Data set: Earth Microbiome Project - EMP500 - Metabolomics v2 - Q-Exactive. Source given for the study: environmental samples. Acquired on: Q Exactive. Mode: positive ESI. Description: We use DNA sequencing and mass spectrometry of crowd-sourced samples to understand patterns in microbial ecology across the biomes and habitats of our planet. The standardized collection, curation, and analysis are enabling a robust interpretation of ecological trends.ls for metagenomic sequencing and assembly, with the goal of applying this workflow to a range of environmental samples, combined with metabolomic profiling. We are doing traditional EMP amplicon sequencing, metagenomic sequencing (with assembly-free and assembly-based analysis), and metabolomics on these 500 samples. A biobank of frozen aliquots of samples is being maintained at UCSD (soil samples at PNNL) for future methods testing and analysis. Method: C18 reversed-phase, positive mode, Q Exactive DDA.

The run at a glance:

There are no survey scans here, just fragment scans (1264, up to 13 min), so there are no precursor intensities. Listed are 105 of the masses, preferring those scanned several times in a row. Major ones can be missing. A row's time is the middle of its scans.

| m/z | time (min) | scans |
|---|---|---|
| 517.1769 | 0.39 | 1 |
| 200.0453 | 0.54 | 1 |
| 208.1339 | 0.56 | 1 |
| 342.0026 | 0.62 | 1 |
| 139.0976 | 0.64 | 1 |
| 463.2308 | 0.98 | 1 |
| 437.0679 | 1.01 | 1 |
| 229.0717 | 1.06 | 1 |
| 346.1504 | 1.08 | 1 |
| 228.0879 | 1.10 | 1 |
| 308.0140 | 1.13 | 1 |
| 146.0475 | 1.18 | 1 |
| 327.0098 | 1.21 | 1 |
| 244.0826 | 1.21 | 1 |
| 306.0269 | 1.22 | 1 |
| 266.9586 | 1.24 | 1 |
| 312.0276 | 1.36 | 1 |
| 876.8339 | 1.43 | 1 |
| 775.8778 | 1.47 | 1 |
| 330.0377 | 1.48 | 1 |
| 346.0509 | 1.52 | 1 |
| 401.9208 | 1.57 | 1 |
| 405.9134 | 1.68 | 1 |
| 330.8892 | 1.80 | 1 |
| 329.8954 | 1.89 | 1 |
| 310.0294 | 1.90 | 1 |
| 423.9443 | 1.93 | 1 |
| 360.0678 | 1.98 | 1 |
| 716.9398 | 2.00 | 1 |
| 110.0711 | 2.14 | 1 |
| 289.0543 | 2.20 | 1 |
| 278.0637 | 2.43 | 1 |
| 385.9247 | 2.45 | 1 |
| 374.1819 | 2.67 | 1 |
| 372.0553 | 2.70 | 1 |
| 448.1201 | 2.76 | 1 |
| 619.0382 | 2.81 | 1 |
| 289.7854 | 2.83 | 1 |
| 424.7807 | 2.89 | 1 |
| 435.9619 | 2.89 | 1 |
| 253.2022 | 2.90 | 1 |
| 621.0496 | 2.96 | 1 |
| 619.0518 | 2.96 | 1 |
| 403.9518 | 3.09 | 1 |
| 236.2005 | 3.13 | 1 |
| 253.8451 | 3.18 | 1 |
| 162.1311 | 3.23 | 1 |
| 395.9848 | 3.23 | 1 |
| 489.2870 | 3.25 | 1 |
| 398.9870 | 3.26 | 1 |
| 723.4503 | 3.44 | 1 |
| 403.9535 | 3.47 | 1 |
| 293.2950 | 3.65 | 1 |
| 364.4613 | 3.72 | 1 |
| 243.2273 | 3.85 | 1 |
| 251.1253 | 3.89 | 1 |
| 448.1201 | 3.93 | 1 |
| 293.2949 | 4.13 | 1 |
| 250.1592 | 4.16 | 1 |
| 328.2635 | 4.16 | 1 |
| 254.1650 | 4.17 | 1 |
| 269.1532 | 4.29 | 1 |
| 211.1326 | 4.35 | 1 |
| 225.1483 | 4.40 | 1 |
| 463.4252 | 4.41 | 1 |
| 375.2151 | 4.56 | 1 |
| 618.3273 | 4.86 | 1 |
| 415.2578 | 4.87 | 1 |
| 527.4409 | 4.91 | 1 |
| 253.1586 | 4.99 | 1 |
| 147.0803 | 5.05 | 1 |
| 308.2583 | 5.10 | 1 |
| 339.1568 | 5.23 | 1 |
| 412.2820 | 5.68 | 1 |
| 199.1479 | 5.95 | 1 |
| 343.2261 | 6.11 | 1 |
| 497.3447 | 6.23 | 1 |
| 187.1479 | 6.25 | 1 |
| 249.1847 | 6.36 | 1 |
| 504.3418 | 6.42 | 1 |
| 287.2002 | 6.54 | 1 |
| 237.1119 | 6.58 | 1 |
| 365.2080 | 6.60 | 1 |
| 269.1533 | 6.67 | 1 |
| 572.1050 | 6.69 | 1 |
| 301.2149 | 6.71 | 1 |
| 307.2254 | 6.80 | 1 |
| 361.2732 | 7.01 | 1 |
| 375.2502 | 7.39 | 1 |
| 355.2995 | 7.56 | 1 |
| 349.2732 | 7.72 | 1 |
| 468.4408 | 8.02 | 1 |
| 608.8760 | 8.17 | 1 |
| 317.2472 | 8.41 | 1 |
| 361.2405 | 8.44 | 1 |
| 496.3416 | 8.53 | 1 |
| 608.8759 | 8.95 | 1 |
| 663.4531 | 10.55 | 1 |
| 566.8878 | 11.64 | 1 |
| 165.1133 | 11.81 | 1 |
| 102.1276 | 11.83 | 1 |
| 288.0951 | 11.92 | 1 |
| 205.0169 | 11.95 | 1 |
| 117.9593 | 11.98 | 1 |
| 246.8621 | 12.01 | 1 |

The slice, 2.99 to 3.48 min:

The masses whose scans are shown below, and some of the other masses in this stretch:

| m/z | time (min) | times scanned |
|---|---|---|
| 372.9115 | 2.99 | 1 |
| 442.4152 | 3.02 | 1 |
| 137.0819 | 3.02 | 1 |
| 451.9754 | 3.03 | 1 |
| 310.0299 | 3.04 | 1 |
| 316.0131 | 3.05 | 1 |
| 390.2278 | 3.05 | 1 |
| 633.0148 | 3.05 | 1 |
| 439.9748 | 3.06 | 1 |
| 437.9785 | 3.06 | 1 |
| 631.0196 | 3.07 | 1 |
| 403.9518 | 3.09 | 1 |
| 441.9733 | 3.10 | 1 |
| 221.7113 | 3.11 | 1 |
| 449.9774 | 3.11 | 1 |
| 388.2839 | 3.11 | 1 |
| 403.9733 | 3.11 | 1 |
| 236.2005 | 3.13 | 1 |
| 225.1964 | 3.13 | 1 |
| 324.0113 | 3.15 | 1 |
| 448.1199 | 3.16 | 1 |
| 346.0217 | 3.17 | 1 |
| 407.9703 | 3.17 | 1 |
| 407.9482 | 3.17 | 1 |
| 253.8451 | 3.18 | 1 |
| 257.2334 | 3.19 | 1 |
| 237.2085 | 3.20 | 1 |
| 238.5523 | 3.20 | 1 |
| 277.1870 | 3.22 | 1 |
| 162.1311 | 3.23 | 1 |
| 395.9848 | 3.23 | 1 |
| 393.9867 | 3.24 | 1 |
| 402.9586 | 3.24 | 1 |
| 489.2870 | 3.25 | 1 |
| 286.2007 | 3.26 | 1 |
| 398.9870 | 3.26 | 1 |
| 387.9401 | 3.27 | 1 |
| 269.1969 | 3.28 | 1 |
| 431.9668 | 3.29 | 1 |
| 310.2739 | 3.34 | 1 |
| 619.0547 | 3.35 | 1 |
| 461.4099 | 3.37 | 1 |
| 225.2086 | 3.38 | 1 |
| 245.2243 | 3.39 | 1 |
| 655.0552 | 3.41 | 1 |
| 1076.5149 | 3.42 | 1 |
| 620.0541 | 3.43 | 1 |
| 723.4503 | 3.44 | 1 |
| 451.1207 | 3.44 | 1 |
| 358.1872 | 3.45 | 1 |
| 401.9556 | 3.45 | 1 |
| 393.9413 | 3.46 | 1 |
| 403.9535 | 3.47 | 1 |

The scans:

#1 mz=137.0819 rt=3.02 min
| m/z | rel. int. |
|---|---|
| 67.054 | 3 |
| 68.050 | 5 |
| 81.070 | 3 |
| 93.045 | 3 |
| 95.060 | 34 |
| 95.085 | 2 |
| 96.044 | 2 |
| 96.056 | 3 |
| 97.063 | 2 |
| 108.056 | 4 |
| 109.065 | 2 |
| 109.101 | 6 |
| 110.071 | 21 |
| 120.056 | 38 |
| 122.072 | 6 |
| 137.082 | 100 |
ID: Composition C6H9N4+; not identified further.
Peaks:
- m/z 68.050 C4H6N+ (C2H3N3 lost)
- m/z 93.045 C5H5N2+ (CH4N2 lost)
- m/z 95.060 C5H7N2+ (CH2N2 lost)
- m/z 96.056 C4H6N3+ (C2H3N lost)
- m/z 108.056 C5H6N3+ (CH3N lost)
- m/z 110.071 C5H8N3+ (HCN lost)
- m/z 120.056 C6H6N3+ (NH3 lost)
- m/z 137.082 C6H9N4+ (precursor)

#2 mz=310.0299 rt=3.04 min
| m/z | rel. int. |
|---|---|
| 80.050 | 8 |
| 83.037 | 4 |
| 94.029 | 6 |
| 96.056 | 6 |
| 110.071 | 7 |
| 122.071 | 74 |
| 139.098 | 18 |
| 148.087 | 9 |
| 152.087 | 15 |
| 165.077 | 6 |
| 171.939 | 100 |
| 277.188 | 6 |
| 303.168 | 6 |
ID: Likely formula C11H12BrN5O ([M+H]+, ion C11H13BrN5O+).
Peaks:
- m/z 80.050 C5H6N+
- m/z 94.029 C5H4NO+
- m/z 96.056 C4H6N3+
- m/z 110.071 C5H8N3+
- m/z 122.071 C6H8N3+
- m/z 139.098 C6H11N4+
- m/z 148.087 C8H10N3+
- m/z 165.077 C7H9N4O+
- m/z 171.939 C5H3BrNO+
Structure candidates for C11H12BrN5O [M+H]+, most likely first:
- Nc1ncc(CC=CNC(=O)c2cc(Br)c[nH]2)[nH]1, p=16%
- N=c1[nH]cc(C=CCNC(=O)c2ccc(Br)[nH]2)[nH]1, p=8%
- NC1=NCC(=CC2CN=C(c3cc(Br)c[nH]3)O2)N1, p=5%
- other, p=71%

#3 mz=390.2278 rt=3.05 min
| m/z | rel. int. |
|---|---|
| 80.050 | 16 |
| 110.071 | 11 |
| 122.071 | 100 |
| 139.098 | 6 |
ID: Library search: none. Tentative formulas, best first: C23H28N5O+, score 0.10. By mass alone: 139.098 C6H11N4+, 122.071 C6H8N3+, 110.071 C5H8N3+, 80.050 C5H6N+.

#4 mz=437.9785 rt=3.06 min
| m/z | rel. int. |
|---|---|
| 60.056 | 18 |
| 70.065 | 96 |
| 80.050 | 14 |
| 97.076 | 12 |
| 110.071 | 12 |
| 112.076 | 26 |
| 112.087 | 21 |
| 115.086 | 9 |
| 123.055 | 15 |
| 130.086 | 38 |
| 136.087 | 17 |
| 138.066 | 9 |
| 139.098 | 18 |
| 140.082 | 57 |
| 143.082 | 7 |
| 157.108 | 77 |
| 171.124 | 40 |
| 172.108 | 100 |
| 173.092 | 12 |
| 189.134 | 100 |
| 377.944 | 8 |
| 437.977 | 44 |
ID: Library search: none. No confident formula. By mass alone: 173.092 C7H13N2O3+, 172.108 C7H14N3O2+, 171.124 C7H15N4O+, 157.108 C6H13N4O+, 143.082 C6H11N2O2+, 140.082 C6H10N3O+, 139.098 C6H11N4+, 138.066 C6H8N3O+, 136.087 C7H10N3+, 130.086 C6H12NO2+, 123.055 C6H7N2O+, 115.086 C5H11N2O+, 112.087 C5H10N3+, 112.076 C6H10NO+, 110.071 C5H8N3+, 97.076 C5H9N2+, 80.050 C5H6N+, 70.065 C4H8N+. Often a marker: 70.065 (proline immonium); isomers are possible.

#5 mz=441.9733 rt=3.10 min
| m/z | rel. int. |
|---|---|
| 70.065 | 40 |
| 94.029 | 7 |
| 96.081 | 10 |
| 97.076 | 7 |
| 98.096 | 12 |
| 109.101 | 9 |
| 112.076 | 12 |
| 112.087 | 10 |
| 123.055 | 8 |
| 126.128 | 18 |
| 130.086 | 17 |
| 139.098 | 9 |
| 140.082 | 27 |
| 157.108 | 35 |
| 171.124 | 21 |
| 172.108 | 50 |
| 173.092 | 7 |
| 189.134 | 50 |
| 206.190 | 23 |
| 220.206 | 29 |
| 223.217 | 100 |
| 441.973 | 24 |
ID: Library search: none. No confident formula. By mass alone: 173.092 C7H13N2O3+, 172.108 C7H14N3O2+, 171.124 C7H15N4O+, 157.108 C6H13N4O+, 140.082 C6H10N3O+, 139.098 C6H11N4+, 130.086 C6H12NO2+, 126.128 C8H16N+, 123.055 C6H7N2O+, 112.087 C5H10N3+, 112.076 C6H10NO+, 109.101 C8H13+, 98.096 C6H12N+, 97.076 C5H9N2+, 96.081 C6H10N+, 94.029 C5H4NO+, 70.065 C4H8N+. Often a marker: 70.065 (proline immonium); isomers are possible.

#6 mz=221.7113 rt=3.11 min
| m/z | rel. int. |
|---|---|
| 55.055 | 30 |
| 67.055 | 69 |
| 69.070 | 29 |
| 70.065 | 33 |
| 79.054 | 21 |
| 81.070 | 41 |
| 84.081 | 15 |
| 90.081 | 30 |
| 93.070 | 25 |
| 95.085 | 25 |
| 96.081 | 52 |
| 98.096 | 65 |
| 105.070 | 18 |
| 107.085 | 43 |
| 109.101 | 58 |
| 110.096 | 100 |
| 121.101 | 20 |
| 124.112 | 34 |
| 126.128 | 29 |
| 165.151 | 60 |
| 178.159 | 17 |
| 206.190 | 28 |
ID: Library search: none. No confident formula.

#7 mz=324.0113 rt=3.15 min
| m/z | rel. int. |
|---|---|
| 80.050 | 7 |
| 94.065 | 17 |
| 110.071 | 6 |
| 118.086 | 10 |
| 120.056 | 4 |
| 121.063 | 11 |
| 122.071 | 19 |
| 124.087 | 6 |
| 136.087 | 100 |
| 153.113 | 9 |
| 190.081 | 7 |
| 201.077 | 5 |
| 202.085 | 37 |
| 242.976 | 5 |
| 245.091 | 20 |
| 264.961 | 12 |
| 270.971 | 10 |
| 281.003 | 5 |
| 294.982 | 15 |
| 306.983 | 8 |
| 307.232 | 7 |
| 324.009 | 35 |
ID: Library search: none. No confident formula. By mass alone: 122.071 C6H8N3+, 118.086 C5H12NO2+, 110.071 C5H8N3+, 94.065 C6H8N+, 80.050 C5H6N+.

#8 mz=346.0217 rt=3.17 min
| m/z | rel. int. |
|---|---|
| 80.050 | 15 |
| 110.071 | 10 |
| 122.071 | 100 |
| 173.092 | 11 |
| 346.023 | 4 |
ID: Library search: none. Tentative formulas, best first: C12H17BrN3O2S+, score 0.20. By mass alone: 122.071 C6H8N3+, 110.071 C5H8N3+, 80.050 C5H6N+.

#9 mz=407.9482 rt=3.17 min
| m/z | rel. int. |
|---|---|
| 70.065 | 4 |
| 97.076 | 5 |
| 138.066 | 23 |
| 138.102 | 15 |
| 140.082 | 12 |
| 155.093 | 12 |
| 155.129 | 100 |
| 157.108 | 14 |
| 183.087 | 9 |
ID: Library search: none. No confident formula. By mass alone: 157.108 C6H13N4O+, 155.129 C7H15N4+, 155.093 C6H11N4O+, 140.082 C6H10N3O+, 138.102 C7H12N3+, 138.066 C6H8N3O+, 97.076 C5H9N2+.

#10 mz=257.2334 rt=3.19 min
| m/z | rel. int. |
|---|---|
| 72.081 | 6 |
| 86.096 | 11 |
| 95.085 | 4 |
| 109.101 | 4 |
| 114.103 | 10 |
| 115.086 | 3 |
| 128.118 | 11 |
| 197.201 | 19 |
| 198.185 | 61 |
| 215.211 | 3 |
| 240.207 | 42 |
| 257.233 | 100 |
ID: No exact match. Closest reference: 1-(4-aminobutyl)guanidine dodecanoic acid, CCCCCCCCCCCC(=O)NCCCCN=C(N)N ([M+H]+ 313.2962), shifted by -56.0626 (-C4H8). Formula C13H28N4O, [M+H]+. Likely change: C4H8 fewer (shorter chain). Treat the relationship as a lead only.
Peaks:
- m/z 72.081 C4H10N+
- m/z 95.085 C7H11+
- m/z 109.101 C8H13+
- m/z 114.103 C5H12N3+
- m/z 115.086 C5H11N2O+
- m/z 197.201 C12H25N2+ (CH4N2O lost)
- m/z 198.185 C12H24NO+ (CH5N3 lost)
- m/z 215.211 C12H27N2O+ (CH2N2 lost)
- m/z 240.207 C13H26N3O+ (NH3 lost)
- m/z 257.233 C13H29N4O+ (precursor)

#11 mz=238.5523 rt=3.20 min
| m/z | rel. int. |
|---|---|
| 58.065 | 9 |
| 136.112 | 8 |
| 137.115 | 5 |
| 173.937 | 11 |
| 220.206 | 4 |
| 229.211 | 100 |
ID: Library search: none. No confident formula.

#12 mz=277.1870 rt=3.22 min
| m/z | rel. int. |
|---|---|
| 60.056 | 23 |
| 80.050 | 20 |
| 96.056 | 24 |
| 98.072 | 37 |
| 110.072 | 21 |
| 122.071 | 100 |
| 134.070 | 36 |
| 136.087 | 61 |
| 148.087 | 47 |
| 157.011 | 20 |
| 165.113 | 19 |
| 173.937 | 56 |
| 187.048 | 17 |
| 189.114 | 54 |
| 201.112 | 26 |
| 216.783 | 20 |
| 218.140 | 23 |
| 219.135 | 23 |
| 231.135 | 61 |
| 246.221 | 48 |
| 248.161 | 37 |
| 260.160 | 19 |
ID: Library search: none. No confident formula. Mass differences fit NH3 to 260.160. By mass alone: 98.072 C4H8N3+.

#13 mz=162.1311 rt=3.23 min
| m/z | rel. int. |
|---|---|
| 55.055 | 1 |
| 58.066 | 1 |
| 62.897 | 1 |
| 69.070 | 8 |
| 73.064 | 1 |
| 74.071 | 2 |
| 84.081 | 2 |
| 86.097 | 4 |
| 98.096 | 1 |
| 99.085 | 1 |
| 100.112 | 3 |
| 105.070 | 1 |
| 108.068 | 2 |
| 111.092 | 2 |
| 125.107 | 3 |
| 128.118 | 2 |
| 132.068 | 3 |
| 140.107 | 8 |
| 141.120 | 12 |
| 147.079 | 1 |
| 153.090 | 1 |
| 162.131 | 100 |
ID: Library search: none. No confident formula. By mass alone: 100.112 C6H14N+, 86.097 C5H12N+, 58.066 C3H8N+. Often a marker: 86.097 (leucine or isoleucine immonium); isomers are possible.

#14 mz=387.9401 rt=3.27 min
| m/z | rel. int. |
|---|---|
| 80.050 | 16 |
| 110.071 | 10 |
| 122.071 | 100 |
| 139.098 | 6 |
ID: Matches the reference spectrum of Oroidin - CASMI2016 Category 1 - Challenge 7. Formula C11H11Br2N5O, ion [M+H]+, structure Nc1nc(C=CCNC(=O)c2cc(Br)c(Br)[nH]2)c[nH]1.
Peaks:
- m/z 80.050 C5H6N+
- m/z 110.071 C5H8N3+
- m/z 122.071 C6H8N3+
- m/z 139.098 C6H11N4+

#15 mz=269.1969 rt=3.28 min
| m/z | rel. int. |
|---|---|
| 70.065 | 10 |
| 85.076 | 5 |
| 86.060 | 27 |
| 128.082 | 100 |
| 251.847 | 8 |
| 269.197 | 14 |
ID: Ion formula probably C13H25N4O2+.
Peaks:
- m/z 70.065 C4H8N+
- m/z 85.076 C4H9N2+
- m/z 86.060 C4H8NO+
- m/z 128.082 C5H10N3O+
- m/z 269.197 C13H25N4O2+ (precursor)

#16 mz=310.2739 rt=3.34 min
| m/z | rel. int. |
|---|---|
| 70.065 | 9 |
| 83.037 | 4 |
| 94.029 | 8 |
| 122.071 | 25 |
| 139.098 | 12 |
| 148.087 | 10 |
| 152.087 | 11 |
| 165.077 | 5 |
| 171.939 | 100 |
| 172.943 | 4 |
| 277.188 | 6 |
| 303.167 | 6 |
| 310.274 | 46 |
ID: Ion formula probably C19H36NO2+. Some main peaks are unassigned, so the spectrum may be mixed.

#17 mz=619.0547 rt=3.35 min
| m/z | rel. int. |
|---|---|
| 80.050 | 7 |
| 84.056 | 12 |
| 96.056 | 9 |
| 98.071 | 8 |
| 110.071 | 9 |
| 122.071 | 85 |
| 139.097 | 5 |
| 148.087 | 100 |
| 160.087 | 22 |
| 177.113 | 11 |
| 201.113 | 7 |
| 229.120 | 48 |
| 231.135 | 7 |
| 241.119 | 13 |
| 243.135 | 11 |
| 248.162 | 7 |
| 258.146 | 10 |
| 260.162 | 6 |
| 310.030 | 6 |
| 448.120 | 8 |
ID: Likely formula C22H24Br2N10O2 ([M+H]+, ion C22H25Br2N10O2+).
Peaks:
- m/z 80.050 C5H6N+
- m/z 84.056 C3H6N3+
- m/z 96.056 C4H6N3+
- m/z 98.071 C4H8N3+
- m/z 110.071 C5H8N3+
- m/z 122.071 C6H8N3+
- m/z 139.097 C6H11N4+
- m/z 148.087 C8H10N3+
- m/z 160.087 C9H10N3+
- m/z 201.113 C11H13N4+
- m/z 229.120 C11H13N6+
- m/z 231.135 C11H15N6+
- m/z 241.119 C12H13N6+
- m/z 243.135 C12H15N6+
- m/z 248.162 C11H18N7+
- m/z 258.146 C12H16N7+
- m/z 260.162 C12H18N7+
- m/z 310.030 C11H13BrN5O+
- m/z 448.120 C17H23BrN9O+
Structure candidates for C22H24Br2N10O2 [M+H]+, most likely first:
- Sceptrin, N=c1[nH]cc(C2C(CNC(=O)c3cc(Br)c[nH]3)C(CNC(=O)c3cc(Br)c[nH]3)C2c2c[nH]c(=N)[nH]2)[nH]1, p=39%
- Ageliferin, Nc1nc(C2c3[nH]c(N)nc3CC(CNC(=O)c3cc(Br)c[nH]3)C2CNC(=O)c2cc(Br)c[nH]2)c[nH]1, p=28%
- Nc1ncc(C(CCNC(=O)c2cc(Br)c[nH]2)c2[nH]c(N)nc2C=CCNC(=O)c2cc(Br)c[nH]2)[nH]1, p=9%
- other, p=24%

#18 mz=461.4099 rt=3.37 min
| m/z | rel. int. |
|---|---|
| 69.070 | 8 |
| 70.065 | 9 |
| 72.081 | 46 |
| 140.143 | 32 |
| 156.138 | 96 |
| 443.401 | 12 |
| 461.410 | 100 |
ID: Likely formula C29H52N2O2 ([M+H]+, ion C29H53N2O2+).
Peaks:
- m/z 69.070 C5H9+
- m/z 70.065 C4H8N+
- m/z 72.081 C4H10N+
- m/z 140.143 C9H18N+
- m/z 156.138 C9H18NO+
- m/z 461.410 C29H53N2O2+ (precursor)

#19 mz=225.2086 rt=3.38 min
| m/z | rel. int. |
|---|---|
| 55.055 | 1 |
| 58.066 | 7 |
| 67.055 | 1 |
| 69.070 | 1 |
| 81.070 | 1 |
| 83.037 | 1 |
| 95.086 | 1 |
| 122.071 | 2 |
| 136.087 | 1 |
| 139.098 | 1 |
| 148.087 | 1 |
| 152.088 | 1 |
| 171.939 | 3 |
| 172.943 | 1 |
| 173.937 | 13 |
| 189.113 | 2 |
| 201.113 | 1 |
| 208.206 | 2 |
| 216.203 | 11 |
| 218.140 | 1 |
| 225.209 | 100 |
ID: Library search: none. No confident formula. By mass alone: 139.098 C6H11N4+, 58.066 C3H8N+.

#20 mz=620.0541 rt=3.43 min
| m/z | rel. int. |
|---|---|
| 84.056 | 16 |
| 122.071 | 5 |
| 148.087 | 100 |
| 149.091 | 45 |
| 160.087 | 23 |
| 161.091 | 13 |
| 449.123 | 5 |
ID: Likely formula C22H24Br2N10O2 ([M+H]+, ion C22H25Br2N10O2+). What was isolated is the M+1 isotope of that ion.

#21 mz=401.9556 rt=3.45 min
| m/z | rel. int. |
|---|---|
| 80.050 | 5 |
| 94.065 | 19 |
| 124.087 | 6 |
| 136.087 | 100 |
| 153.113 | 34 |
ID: Likely formula C12H13Br2N5O ([M+H]+, ion C12H14Br2N5O+).
Peaks:
- m/z 80.050 C5H6N+
- m/z 94.065 C6H8N+
- m/z 124.087 C6H10N3+
- m/z 136.087 C7H10N3+
- m/z 153.113 C7H13N4+
Structure candidates for C12H13Br2N5O [M+H]+, most likely first:
- Cn1c(C=CCNC(=O)c2cc(Br)c(Br)[nH]2)cnc1N, p=34%
- Nc1nc(C=CCCNC(=O)c2cc(Br)c(Br)[nH]2)c[nH]1 (in silico), p=3%
- CNc1ncc(C=CCNC(=O)c2cc(Br)c(Br)[nH]2)[nH]1, p=3%
- other, p=60%

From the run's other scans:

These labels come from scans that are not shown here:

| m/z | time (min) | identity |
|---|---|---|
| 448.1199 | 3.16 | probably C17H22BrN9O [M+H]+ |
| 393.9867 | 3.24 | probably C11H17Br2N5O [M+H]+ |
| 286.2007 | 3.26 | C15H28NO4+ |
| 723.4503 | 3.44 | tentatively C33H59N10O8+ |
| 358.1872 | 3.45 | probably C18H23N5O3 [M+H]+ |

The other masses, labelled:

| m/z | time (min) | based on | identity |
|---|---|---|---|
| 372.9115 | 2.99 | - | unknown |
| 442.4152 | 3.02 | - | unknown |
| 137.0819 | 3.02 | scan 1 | C6H9N4+ |
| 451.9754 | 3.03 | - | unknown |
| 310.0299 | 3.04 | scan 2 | probably C11H12BrN5O [M+H]+ |
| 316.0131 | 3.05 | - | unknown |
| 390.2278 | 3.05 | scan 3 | unknown |
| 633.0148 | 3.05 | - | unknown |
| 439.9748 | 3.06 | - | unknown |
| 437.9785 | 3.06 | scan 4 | unknown |
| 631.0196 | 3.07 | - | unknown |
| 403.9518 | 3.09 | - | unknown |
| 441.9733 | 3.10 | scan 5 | unknown |
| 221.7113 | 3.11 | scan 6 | unknown |
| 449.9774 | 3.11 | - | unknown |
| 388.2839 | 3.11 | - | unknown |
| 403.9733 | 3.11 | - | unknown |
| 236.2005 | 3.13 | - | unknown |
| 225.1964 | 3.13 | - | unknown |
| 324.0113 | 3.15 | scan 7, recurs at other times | unknown (perhaps background, or a peak's tail) |
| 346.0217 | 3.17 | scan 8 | unknown |
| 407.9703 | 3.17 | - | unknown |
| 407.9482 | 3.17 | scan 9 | unknown |
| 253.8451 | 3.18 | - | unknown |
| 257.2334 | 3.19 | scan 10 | probably C13H28N4O [M+H]+ |
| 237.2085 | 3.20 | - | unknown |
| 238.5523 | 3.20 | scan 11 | unknown |
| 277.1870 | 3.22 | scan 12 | unknown |
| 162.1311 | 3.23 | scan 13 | unknown |
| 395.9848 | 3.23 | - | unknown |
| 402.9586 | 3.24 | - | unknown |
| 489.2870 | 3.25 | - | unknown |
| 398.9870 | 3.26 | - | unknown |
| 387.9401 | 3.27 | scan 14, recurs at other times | putatively Oroidin - CASMI2016 Category 1 - Challenge 7, C11H11Br2N5O [M+H]+ (perhaps background, or a peak's tail) |
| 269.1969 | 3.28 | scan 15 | tentatively C13H25N4O2+ |
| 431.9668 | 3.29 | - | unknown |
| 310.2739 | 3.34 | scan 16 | tentatively C19H36NO2+ (the spectrum may be mixed) |
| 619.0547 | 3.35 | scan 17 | probably C22H24Br2N10O2 [M+H]+ |
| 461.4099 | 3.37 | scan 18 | probably C29H52N2O2 [M+H]+ |
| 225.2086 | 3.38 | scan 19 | unknown |
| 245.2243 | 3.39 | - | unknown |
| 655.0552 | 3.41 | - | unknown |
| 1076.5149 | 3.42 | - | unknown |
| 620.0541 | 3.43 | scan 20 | perhaps an isotope peak of C22H25Br2N10O2+ |
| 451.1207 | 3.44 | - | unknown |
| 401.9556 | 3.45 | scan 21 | probably C12H13Br2N5O [M+H]+ |
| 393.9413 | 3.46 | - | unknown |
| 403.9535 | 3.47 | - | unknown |